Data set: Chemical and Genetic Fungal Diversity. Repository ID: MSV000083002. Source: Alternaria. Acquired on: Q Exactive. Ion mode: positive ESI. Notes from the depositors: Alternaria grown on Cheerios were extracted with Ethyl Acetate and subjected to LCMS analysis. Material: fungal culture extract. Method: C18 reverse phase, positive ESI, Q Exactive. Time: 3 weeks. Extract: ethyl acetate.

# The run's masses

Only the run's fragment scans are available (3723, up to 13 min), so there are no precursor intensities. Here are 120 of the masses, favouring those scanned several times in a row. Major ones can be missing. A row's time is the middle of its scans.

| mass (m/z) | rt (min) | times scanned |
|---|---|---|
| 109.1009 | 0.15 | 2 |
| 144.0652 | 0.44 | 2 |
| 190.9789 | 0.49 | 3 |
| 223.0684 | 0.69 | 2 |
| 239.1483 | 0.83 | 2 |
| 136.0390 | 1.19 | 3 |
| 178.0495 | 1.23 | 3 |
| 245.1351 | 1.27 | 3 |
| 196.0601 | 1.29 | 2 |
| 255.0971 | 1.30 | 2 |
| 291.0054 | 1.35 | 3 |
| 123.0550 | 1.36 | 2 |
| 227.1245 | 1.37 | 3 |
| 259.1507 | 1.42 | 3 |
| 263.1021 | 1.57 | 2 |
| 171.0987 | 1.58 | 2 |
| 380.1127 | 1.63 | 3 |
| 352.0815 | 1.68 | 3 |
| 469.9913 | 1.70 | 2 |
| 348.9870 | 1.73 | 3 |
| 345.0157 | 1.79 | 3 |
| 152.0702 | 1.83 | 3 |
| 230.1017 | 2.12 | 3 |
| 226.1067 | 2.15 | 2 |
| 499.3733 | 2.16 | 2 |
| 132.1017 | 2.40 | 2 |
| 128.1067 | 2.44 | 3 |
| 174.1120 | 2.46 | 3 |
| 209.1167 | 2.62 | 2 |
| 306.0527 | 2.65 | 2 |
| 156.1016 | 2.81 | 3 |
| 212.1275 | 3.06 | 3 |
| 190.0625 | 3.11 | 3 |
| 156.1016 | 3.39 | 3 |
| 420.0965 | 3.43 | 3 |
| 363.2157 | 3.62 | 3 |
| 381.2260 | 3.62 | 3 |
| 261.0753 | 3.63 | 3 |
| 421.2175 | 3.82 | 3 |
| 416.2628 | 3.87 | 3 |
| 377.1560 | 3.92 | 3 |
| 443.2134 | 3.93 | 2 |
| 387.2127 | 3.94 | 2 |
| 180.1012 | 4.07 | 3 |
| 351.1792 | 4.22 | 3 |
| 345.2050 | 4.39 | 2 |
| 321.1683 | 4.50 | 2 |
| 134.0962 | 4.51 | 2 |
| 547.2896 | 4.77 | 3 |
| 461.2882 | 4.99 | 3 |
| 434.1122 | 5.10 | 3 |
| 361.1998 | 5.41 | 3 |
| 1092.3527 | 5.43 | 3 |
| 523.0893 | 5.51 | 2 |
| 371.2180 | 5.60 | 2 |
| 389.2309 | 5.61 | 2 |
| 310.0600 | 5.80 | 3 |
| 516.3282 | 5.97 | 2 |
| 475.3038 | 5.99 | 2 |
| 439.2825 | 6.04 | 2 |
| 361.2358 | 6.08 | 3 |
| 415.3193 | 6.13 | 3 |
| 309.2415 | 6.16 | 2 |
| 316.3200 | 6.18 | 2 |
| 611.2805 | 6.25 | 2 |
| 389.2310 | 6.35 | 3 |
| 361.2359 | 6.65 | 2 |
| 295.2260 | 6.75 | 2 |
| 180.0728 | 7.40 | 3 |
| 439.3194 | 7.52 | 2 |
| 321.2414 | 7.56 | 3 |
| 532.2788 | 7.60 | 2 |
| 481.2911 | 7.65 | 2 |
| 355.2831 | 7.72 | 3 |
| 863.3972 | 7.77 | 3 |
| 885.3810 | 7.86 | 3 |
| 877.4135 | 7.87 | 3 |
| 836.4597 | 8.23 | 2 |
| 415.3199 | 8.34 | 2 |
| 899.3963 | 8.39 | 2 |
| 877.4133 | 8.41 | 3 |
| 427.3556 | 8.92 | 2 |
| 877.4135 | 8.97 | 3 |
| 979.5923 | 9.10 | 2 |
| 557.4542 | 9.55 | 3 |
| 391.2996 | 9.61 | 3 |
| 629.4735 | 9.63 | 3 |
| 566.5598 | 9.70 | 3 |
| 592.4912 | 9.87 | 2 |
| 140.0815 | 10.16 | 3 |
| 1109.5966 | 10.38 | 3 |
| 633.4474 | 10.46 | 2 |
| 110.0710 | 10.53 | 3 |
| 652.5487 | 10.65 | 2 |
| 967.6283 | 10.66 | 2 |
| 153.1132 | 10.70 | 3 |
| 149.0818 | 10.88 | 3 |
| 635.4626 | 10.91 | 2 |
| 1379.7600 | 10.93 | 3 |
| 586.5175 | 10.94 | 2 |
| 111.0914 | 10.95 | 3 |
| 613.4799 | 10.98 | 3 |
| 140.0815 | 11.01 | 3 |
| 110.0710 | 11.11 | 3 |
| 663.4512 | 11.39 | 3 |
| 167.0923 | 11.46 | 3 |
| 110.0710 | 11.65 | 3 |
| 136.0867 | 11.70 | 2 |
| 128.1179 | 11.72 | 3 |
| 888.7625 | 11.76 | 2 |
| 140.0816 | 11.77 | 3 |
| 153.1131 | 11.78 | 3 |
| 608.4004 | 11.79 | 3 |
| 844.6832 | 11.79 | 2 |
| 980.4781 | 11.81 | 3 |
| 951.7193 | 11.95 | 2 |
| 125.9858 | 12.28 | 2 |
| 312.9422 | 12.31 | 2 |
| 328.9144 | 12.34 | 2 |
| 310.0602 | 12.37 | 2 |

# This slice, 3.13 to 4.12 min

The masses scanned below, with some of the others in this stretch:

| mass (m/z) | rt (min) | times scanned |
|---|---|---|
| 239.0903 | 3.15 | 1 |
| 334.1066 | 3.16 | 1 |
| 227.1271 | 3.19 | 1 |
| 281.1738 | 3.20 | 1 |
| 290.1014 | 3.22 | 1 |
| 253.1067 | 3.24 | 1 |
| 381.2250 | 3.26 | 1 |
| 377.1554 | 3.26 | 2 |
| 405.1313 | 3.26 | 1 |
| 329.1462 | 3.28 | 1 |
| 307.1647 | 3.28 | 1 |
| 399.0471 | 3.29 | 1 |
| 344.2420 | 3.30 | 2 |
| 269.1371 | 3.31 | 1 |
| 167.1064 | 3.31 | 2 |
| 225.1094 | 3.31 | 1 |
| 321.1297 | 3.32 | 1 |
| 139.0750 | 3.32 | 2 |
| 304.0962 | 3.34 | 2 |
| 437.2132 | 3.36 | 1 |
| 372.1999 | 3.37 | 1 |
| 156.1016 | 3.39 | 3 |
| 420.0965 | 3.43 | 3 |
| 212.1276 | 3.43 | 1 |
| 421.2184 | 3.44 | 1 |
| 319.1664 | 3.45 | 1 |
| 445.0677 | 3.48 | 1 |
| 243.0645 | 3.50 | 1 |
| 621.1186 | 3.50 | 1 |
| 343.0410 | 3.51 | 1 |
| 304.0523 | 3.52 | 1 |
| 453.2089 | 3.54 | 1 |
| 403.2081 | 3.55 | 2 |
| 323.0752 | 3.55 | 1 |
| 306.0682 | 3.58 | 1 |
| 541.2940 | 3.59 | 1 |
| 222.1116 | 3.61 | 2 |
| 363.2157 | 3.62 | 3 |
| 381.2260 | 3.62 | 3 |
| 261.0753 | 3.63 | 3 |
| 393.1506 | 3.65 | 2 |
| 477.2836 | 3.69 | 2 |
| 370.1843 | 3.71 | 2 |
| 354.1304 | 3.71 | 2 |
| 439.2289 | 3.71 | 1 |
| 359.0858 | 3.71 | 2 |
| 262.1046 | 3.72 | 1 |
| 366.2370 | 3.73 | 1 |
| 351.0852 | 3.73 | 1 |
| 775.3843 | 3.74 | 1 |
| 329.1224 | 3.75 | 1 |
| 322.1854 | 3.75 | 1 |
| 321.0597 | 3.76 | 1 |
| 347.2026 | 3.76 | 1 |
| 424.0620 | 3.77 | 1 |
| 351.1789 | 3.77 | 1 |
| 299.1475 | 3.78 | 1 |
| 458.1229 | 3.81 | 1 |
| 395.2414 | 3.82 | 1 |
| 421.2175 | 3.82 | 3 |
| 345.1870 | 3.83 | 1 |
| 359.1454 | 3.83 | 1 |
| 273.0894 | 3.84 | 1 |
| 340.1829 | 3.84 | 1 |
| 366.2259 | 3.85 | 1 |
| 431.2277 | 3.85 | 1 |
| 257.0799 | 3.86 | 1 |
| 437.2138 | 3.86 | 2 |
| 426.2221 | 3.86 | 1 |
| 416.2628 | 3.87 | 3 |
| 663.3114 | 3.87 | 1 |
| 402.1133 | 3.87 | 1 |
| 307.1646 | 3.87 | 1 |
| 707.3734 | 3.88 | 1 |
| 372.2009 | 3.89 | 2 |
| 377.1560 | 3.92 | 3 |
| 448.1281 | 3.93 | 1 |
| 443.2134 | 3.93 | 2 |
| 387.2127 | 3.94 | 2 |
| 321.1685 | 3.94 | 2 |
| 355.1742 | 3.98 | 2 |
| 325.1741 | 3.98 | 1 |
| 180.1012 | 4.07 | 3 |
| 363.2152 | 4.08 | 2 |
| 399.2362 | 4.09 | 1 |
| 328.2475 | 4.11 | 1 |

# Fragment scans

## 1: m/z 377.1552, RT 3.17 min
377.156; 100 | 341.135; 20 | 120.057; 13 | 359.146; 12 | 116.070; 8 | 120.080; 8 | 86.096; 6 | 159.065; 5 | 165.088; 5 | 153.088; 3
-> Low-mass fragments fit 159.065 C7H11O4+, 120.080 C8H10N+, 116.070 C5H10NO2+, 86.096 C5H12N+. Possible markers: 120.080 (phenylalanine immonium), 86.096 (leucine or isoleucine immonium). Tentative formulas, best first: C16H29N2O4S2+, score 0.27. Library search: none.

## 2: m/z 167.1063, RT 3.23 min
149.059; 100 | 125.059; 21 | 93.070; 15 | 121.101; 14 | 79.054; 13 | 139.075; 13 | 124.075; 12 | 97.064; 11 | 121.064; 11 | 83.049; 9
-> Composition C10H15O2+; not identified further. A better scan would help confirm this.

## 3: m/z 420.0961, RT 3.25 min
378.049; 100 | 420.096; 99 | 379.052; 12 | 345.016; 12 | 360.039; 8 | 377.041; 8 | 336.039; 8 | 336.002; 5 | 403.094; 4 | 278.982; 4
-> Reads as iron adduct ion (FeC18H24N2O6+).

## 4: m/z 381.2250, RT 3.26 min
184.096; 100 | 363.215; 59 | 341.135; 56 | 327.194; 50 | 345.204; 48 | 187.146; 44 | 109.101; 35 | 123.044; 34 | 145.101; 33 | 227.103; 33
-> Precursor loses H2O to 363.215, 2 H2O to 345.204, 3 H2O to 327.194. Low-mass fragments fit 145.101 C11H13+, 123.044 C7H7O2+, 109.101 C8H13+. Formula: undetermined. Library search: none.

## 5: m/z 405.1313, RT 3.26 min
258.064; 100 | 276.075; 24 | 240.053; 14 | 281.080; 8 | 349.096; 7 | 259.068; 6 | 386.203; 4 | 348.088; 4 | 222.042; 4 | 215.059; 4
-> Tentative formulas, best first: C16H25N2O8S+, score 0.18. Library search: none.

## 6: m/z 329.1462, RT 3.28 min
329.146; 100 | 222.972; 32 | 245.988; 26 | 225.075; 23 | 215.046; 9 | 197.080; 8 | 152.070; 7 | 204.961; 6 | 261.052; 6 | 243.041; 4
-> Composition C16H22N2NaO4+; not identified further. This ion alone may not settle the call.

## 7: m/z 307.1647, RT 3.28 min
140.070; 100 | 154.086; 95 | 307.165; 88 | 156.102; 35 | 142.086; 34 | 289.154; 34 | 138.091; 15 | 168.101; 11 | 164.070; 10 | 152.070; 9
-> Composition C16H23N2O4+; not identified further. A better scan would help confirm this.
Assigned peaks: 138.091: C8H12NO+ (C8H11NO3 lost); 140.070: C7H10NO2+ (C9H13NO2 lost); 142.086: C7H12NO2+ (C9H11NO2 lost); 152.070: C8H10NO2+ (C8H13NO2 lost); 154.086: C8H12NO2+ (C8H11NO2 lost); 156.102: C8H14NO2+ (C8H9NO2 lost); 164.070: C9H10NO2+ (C7H13NO2 lost); 168.101: C9H14NO2+ (C7H9NO2 lost); 289.154: C16H21N2O3+ (H2O lost); 307.165: C16H23N2O4+ (precursor)

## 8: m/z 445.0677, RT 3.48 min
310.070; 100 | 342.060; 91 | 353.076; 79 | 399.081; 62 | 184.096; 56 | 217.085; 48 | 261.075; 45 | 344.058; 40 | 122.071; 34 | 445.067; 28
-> Low-mass fragments fit 122.071 C6H8N3+. Tentative formulas, best first: C15H18ClN6O6S+, score 0.16. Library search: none.

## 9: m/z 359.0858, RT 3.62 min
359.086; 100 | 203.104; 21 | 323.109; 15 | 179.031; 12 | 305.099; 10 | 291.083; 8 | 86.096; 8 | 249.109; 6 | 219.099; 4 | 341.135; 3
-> Precursor loses HCl to 323.109. Low-mass fragments fit 86.096 C5H12N+. Possible markers: 86.096 (leucine or isoleucine immonium). Formula: undetermined. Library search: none.

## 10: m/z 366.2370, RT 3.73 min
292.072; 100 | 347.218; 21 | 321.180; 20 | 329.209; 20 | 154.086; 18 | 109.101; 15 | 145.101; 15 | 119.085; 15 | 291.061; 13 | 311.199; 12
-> Precursor loses C2H7N to 321.180. Low-mass fragments fit 154.086 C8H12NO2+, 145.101 C11H13+, 119.085 C9H11+, 109.101 C8H13+. Formula: undetermined. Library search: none.

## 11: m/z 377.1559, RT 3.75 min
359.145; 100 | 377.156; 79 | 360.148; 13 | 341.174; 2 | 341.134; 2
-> C18H26NaO7+; most likely C18H26O7 as [M+Na]+. No structure assigned. A better scan would help confirm this.
Assigned peaks: 359.145: C18H24NaO6+ (H2O lost); 377.156: C18H26NaO7+ (precursor)

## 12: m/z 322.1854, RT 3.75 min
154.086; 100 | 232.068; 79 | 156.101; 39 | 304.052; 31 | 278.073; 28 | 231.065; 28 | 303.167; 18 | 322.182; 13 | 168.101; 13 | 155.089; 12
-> Best ion formula, uncertain: C14H28NO7+. This ion alone may not settle the call.
Assigned peaks: 154.086: C8H12NO2+; 156.101: C8H14NO2+ (C6H14O5 lost); 168.101: C9H14NO2+; 322.182: C14H28NO7+ (precursor)

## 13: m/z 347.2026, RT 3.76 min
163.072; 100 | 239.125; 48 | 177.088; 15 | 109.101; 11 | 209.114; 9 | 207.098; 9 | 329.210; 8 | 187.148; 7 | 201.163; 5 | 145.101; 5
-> [M+H]+ of C13H26N6O5; best candidate, uncertain: COCNc1nc(N(COC)COC)nc(N(COC)COC)n1.
Ranked candidates for C13H26N6O5 [M+H]+: COCNc1nc(N(COC)COC)nc(N(COC)COC)n1, p=0.65; none of these, p=0.35
Assigned peaks: 109.101: C8H13+; 163.072: C6H7N6+; 177.088: C7H9N6+

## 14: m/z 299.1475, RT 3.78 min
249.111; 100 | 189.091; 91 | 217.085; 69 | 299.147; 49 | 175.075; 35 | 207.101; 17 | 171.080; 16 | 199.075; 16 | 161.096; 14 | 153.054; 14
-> Best ion formula, uncertain: C15H23O6+. This ion alone may not settle the call.
Assigned peaks: 153.054: C8H9O3+ (C7H14O3 lost); 161.096: C11H13O+ (C4H10O5 lost); 171.080: C12H11O+; 189.091: C12H13O2+; 199.075: C13H11O2+; 207.101: C12H15O3+ (C3H8O3 lost); 217.085: C13H13O3+; 249.111: C14H17O4+; 299.147: C15H23O6+ (precursor)

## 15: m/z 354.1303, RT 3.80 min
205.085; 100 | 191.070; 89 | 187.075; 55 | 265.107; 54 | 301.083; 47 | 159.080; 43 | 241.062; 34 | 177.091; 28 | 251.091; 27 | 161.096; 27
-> Reads as calcium adduct ion (CaC11H26N2O8+).

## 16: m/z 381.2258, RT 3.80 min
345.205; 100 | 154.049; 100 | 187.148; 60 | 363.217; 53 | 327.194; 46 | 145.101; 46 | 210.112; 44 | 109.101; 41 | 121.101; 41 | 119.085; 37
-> C21H33O6+; most likely C21H32O6 as [M+H]+. No structure assigned. Likely class: Prenol lipids.
Assigned peaks: 109.101: C8H13+; 119.085: C9H11+; 121.101: C9H13+; 145.101: C11H13+; 187.148: C14H19+ (C7H14O6 lost); 327.194: C21H27O3+ (3 H2O lost); 345.205: C21H29O4+ (2 H2O lost); 363.217: C21H31O5+ (H2O lost)

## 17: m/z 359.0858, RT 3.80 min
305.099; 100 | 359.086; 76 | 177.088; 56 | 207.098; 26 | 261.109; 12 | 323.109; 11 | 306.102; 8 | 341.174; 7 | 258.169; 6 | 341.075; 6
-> Precursor loses HCl to 323.109, H3PO4 to 261.109. Formula: undetermined. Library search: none.

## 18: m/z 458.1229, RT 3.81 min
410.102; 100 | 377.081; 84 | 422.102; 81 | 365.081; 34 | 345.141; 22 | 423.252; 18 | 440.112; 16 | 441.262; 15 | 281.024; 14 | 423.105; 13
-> Precursor loses H2O to 440.112, 2 H2O to 422.102. Formula: undetermined. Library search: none.

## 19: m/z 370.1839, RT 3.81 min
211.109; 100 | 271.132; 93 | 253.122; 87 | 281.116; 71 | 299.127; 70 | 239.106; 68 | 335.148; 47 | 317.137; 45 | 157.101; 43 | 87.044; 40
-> Composition C18H28NO7+; not identified further.
Assigned peaks: 87.044: C4H7O2+; 157.101: C12H13+; 239.106: C16H15O2+; 253.122: C17H17O2+; 271.132: C17H19O3+; 281.116: C18H17O3+; 299.127: C18H19O4+; 317.137: C18H21O5+ (2 H2O + NH3 lost); 335.148: C18H23O6+ (H2O + NH3 lost)

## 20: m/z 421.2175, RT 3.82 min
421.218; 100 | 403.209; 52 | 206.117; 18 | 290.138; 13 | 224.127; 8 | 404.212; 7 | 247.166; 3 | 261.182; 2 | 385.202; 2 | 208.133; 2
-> C21H34NaO7+; most likely C21H34O7 as [M+Na]+. No structure assigned. A better scan would help confirm this.
Assigned peaks: 247.166: C14H24NaO2+ (C7H10O5 lost); 261.182: C15H26NaO2+ (C6H8O5 lost); 403.209: C21H32NaO6+ (H2O lost); 421.218: C21H34NaO7+ (precursor)

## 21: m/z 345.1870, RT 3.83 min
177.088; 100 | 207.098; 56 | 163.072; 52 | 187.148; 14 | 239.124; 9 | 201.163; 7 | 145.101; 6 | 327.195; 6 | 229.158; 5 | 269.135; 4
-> Best ion formula, uncertain: C15H30NaO7+. This ion alone may not settle the call.
Assigned peaks: 145.101: C11H13+; 187.148: C14H19+; 239.124: C11H20NaO4+ (C4H10O3 lost); 269.135: C12H22NaO5+ (C3H8O2 lost)

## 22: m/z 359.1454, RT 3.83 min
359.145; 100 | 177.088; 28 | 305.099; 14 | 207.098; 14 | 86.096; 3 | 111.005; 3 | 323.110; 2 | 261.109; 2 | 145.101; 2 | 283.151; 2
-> Low-mass fragments fit 145.101 C11H13+, 86.096 C5H12N+. Formula: undetermined. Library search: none.

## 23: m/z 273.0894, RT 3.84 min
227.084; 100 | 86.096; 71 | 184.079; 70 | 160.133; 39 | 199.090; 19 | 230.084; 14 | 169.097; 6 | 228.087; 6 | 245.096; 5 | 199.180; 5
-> C11H17N2O4S+; most likely C11H16N2O4S as [M+H]+. No structure assigned. Likely class: Carboxylic acids and derivatives.
Assigned peaks: 86.096: C5H12N+ (C6H5NO4S lost); 169.097: C8H13N2O2+ (C3H4O2S lost); 184.079: C9H14NOS+ (C2H3NO3 lost); 199.090: C9H15N2OS+ (C2H2O3 lost); 227.084: C10H15N2O2S+ (CH2O2 lost); 230.084: C10H16NO3S+ (HNCO lost)

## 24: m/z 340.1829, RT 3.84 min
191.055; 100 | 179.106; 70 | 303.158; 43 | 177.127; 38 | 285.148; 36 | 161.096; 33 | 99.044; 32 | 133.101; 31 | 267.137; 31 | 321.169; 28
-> Low-mass fragments fit 133.101 C10H13+, 99.044 C5H7O2+. Formula: undetermined. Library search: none.

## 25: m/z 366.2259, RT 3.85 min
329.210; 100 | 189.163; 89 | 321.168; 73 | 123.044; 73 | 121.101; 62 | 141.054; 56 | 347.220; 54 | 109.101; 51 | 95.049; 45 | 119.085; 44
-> C20H32NO5+; most likely C20H28O5 as [M+NH4]+. No structure assigned.
Assigned peaks: 95.049: C6H7O+; 109.101: C8H13+; 119.085: C9H11+; 121.101: C9H13+; 123.044: C7H7O2+; 141.054: C7H9O3+; 189.163: C14H21+ (C6H11NO5 lost); 321.168: C18H25O5+ (C2H7N lost)

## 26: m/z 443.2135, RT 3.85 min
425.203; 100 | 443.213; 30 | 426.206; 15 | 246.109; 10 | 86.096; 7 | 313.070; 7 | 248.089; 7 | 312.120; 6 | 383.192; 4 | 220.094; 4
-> C22H32N2NaO6+; most likely C22H32N2O6 as [M+Na]+. No structure assigned.
Assigned peaks: 86.096: C5H12N+; 220.094: C10H15NNaO3+; 246.109: C12H17NNaO3+ (C10H15NO3 lost); 248.089: C11H15NNaO4+ (C11H17NO2 lost); 312.120: C16H19NNaO4+ (C6H13NO2 lost); 383.192: C20H28N2NaO4+ (C2H4O2 lost); 425.203: C22H30N2NaO5+ (H2O lost); 443.213: C22H32N2NaO6+ (precursor)

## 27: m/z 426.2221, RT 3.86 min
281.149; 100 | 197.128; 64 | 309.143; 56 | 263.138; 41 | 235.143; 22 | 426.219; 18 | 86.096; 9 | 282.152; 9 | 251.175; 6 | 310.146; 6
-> Best ion formula, uncertain: C20H32N3O7+.
Assigned peaks: 86.096: C5H12N+; 197.128: C10H17N2O2+; 235.143: C13H19N2O2+ (C7H13NO5 lost); 251.175: C14H23N2O2+ (C6H9NO5 lost); 263.138: C14H19N2O3+ (C6H13NO4 lost); 281.149: C14H21N2O4+ (C6H11NO3 lost); 309.143: C15H21N2O5+ (C5H11NO2 lost); 426.219: C20H32N3O7+ (precursor)

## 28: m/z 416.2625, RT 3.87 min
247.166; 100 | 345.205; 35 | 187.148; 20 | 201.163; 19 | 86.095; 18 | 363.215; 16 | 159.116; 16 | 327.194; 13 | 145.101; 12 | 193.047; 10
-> Appears at about the same time as scan 20, and together they fit one molecule, C21H34O7, as [M+Na]+ there and [M+NH4]+ here. The ion is then C21H38NO7+.
Assigned peaks: 145.101: C11H13+; 159.116: C12H15+; 187.148: C14H19+; 201.163: C15H21+; 327.194: C21H27O3+; 345.205: C21H29O4+; 363.215: C21H31O5+ (2 H2O + NH3 lost)

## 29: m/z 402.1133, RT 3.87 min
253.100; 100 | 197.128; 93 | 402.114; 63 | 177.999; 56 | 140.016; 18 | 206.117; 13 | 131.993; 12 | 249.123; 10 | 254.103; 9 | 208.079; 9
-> Tentative formulas, best first: C16H24N3O5S2+, score 0.22. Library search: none.

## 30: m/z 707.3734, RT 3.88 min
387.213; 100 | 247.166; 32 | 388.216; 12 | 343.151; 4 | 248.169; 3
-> Tentative formulas, best first: C39H56NaO10+, score 0.24. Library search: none.

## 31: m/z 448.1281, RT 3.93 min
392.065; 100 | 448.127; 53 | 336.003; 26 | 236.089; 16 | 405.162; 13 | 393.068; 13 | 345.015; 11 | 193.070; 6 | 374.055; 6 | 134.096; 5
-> Precursor loses C4H8 to 392.065. Low-mass fragments fit 134.096 C9H12N+. Tentative formulas, best first: C18H28NO8P2+, score 0.17. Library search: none.

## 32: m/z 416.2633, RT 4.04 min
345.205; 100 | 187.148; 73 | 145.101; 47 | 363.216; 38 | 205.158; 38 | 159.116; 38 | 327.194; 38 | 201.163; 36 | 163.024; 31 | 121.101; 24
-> This mass peaks at the same time as that of scan 20, and the two masses fit one molecule, C21H34O7, as [M+Na]+ there and [M+NH4]+ here. So this ion is probably C21H38NO7+.
Assigned peaks: 121.101: C9H13+; 145.101: C11H13+; 159.116: C12H15+; 163.024: C5H7O6+; 187.148: C14H19+; 201.163: C15H21+; 205.158: C14H21O+; 327.194: C21H27O3+; 345.205: C21H29O4+; 363.216: C21H31O5+ (2 H2O + NH3 lost)

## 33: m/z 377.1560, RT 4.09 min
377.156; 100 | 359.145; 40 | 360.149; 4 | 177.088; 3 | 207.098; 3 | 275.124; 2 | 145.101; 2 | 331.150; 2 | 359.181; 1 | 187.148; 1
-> C18H26NaO7+; most likely C18H26O7 as [M+Na]+. No structure assigned.
Assigned peaks: 145.101: C11H13+; 177.088: C9H14NaO2+; 207.098: C10H16NaO3+ (C8H10O4 lost); 275.124: C14H20NaO4+ (C4H6O3 lost); 331.150: C17H24NaO5+ (CH2O2 lost); 359.145: C18H24NaO6+ (H2O lost); 377.156: C18H26NaO7+ (precursor)

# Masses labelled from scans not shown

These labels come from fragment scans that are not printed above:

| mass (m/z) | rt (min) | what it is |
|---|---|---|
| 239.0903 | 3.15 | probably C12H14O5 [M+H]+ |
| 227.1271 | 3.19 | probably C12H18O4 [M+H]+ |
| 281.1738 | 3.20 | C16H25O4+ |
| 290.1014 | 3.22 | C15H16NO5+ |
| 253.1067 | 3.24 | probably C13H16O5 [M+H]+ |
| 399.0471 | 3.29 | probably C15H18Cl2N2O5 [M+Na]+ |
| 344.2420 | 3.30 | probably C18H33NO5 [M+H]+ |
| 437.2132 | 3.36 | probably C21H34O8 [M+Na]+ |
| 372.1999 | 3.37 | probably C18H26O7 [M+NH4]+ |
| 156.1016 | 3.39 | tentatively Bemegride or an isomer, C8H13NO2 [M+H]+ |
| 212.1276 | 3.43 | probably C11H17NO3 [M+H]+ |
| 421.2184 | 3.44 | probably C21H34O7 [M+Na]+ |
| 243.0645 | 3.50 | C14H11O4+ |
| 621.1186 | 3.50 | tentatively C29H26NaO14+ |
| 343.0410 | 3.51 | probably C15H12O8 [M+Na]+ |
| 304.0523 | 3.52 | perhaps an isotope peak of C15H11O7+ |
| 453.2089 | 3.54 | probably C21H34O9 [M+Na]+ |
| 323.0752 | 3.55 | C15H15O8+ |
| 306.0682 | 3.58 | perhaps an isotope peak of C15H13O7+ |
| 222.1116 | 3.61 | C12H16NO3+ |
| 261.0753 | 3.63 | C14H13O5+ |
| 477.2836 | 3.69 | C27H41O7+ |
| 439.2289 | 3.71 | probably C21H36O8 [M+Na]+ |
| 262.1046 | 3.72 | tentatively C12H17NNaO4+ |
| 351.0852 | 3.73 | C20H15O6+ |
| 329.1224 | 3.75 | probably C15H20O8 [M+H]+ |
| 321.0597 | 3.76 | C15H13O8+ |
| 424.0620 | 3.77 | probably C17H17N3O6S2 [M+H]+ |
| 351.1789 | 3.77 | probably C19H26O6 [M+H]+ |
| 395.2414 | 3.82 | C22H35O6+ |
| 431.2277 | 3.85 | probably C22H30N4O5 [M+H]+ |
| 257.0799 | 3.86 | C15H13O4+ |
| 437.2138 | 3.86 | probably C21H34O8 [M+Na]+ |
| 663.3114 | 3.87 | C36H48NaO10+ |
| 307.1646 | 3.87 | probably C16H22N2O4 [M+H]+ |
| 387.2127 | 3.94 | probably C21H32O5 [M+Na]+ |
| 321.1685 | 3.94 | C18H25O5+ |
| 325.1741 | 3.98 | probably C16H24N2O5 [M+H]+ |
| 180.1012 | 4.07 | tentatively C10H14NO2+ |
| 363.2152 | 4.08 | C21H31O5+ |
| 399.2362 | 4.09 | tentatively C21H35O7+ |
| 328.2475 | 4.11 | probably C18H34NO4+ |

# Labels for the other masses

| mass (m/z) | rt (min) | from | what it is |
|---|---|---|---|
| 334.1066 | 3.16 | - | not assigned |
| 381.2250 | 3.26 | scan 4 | not assigned |
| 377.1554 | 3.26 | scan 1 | not assigned |
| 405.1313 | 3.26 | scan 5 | not assigned |
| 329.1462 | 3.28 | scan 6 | probably C16H22N2NaO4+ |
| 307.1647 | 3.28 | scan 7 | probably C16H23N2O4+ |
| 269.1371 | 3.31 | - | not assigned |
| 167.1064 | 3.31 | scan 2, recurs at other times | probably C10H15O2+ (perhaps background, or a peak's tail) |
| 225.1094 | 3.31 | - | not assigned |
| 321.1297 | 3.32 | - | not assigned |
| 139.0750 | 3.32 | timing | probably [M+H-NH3]+ of the molecule that gives 156.1016 (tentatively Bemegride or an isomer) |
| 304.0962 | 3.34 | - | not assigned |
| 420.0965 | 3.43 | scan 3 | probably an iron adduct ion |
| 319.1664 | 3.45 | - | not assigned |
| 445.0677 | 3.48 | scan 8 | not assigned |
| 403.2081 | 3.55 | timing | probably [M+Na]+ of the molecule that gives 381.2260 (C21H32O6) |
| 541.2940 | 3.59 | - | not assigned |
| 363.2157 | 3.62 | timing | probably [M+H-H2O]+ of the molecule that gives 381.2260 (C21H32O6) |
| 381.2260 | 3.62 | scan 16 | probably C21H32O6 [M+H]+ |
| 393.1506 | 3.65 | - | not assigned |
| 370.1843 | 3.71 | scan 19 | C18H28NO7+ |
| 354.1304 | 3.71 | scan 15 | probably a calcium adduct ion |
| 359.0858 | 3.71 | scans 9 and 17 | not assigned |
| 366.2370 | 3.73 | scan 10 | not assigned |
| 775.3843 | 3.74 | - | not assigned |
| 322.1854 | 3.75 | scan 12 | tentatively C14H28NO7+ |
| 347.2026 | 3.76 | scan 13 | tentatively COCNc1nc(N(COC)COC)nc(N(COC)COC)n1, C13H26N6O5 [M+H]+, usually a lab contaminant |
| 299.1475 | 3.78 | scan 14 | tentatively C15H23O6+ |
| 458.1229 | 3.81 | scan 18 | not assigned |
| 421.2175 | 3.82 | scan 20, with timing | probably [M+Na]+ of the molecule that gives 416.2628 (C21H34O7) |
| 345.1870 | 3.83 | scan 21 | tentatively C15H30NaO7+ |
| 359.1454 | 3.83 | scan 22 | not assigned |
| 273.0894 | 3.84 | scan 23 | probably C11H16N2O4S [M+H]+ |
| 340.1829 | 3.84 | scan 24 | not assigned |
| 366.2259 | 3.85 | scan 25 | probably C20H28O5 [M+NH4]+ |
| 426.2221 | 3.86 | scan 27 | tentatively C20H32N3O7+ |
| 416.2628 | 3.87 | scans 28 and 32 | probably C21H34O7 [M+NH4]+ |
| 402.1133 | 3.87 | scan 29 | not assigned |
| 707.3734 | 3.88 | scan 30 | not assigned |
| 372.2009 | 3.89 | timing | probably [M+NH4]+ of the molecule that gives 377.1560 (C18H26O7) |
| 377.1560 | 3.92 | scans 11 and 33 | probably C18H26O7 [M+Na]+ |
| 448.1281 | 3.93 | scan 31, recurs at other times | not assigned (perhaps background, or a peak's tail) |
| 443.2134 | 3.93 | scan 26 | probably C22H32N2O6 [M+Na]+ |
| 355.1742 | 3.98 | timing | probably [M+H]+ of the molecule that gives 377.1560 (C18H26O7) |

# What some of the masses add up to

- At 3.39 min, 2 masses probably come from one molecule, tentatively Bemegride or an isomer (C8H13NO2): 156.1016 [M+H]+ and 139.0750 [M+H-NH3]+.
- At 3.62 min, 3 masses probably come from one molecule, C21H32O6: 381.2260 [M+H]+, 403.2081 [M+Na]+ and 363.2157 [M+H-H2O]+.
- At 3.87 min, 2 masses probably come from one molecule, C21H34O7: 416.2628 [M+NH4]+ and 421.2175 [M+Na]+.
- At 3.92 min, 3 masses probably come from one molecule, C18H26O7: 377.1560 [M+Na]+, 355.1742 [M+H]+ and 372.2009 [M+NH4]+.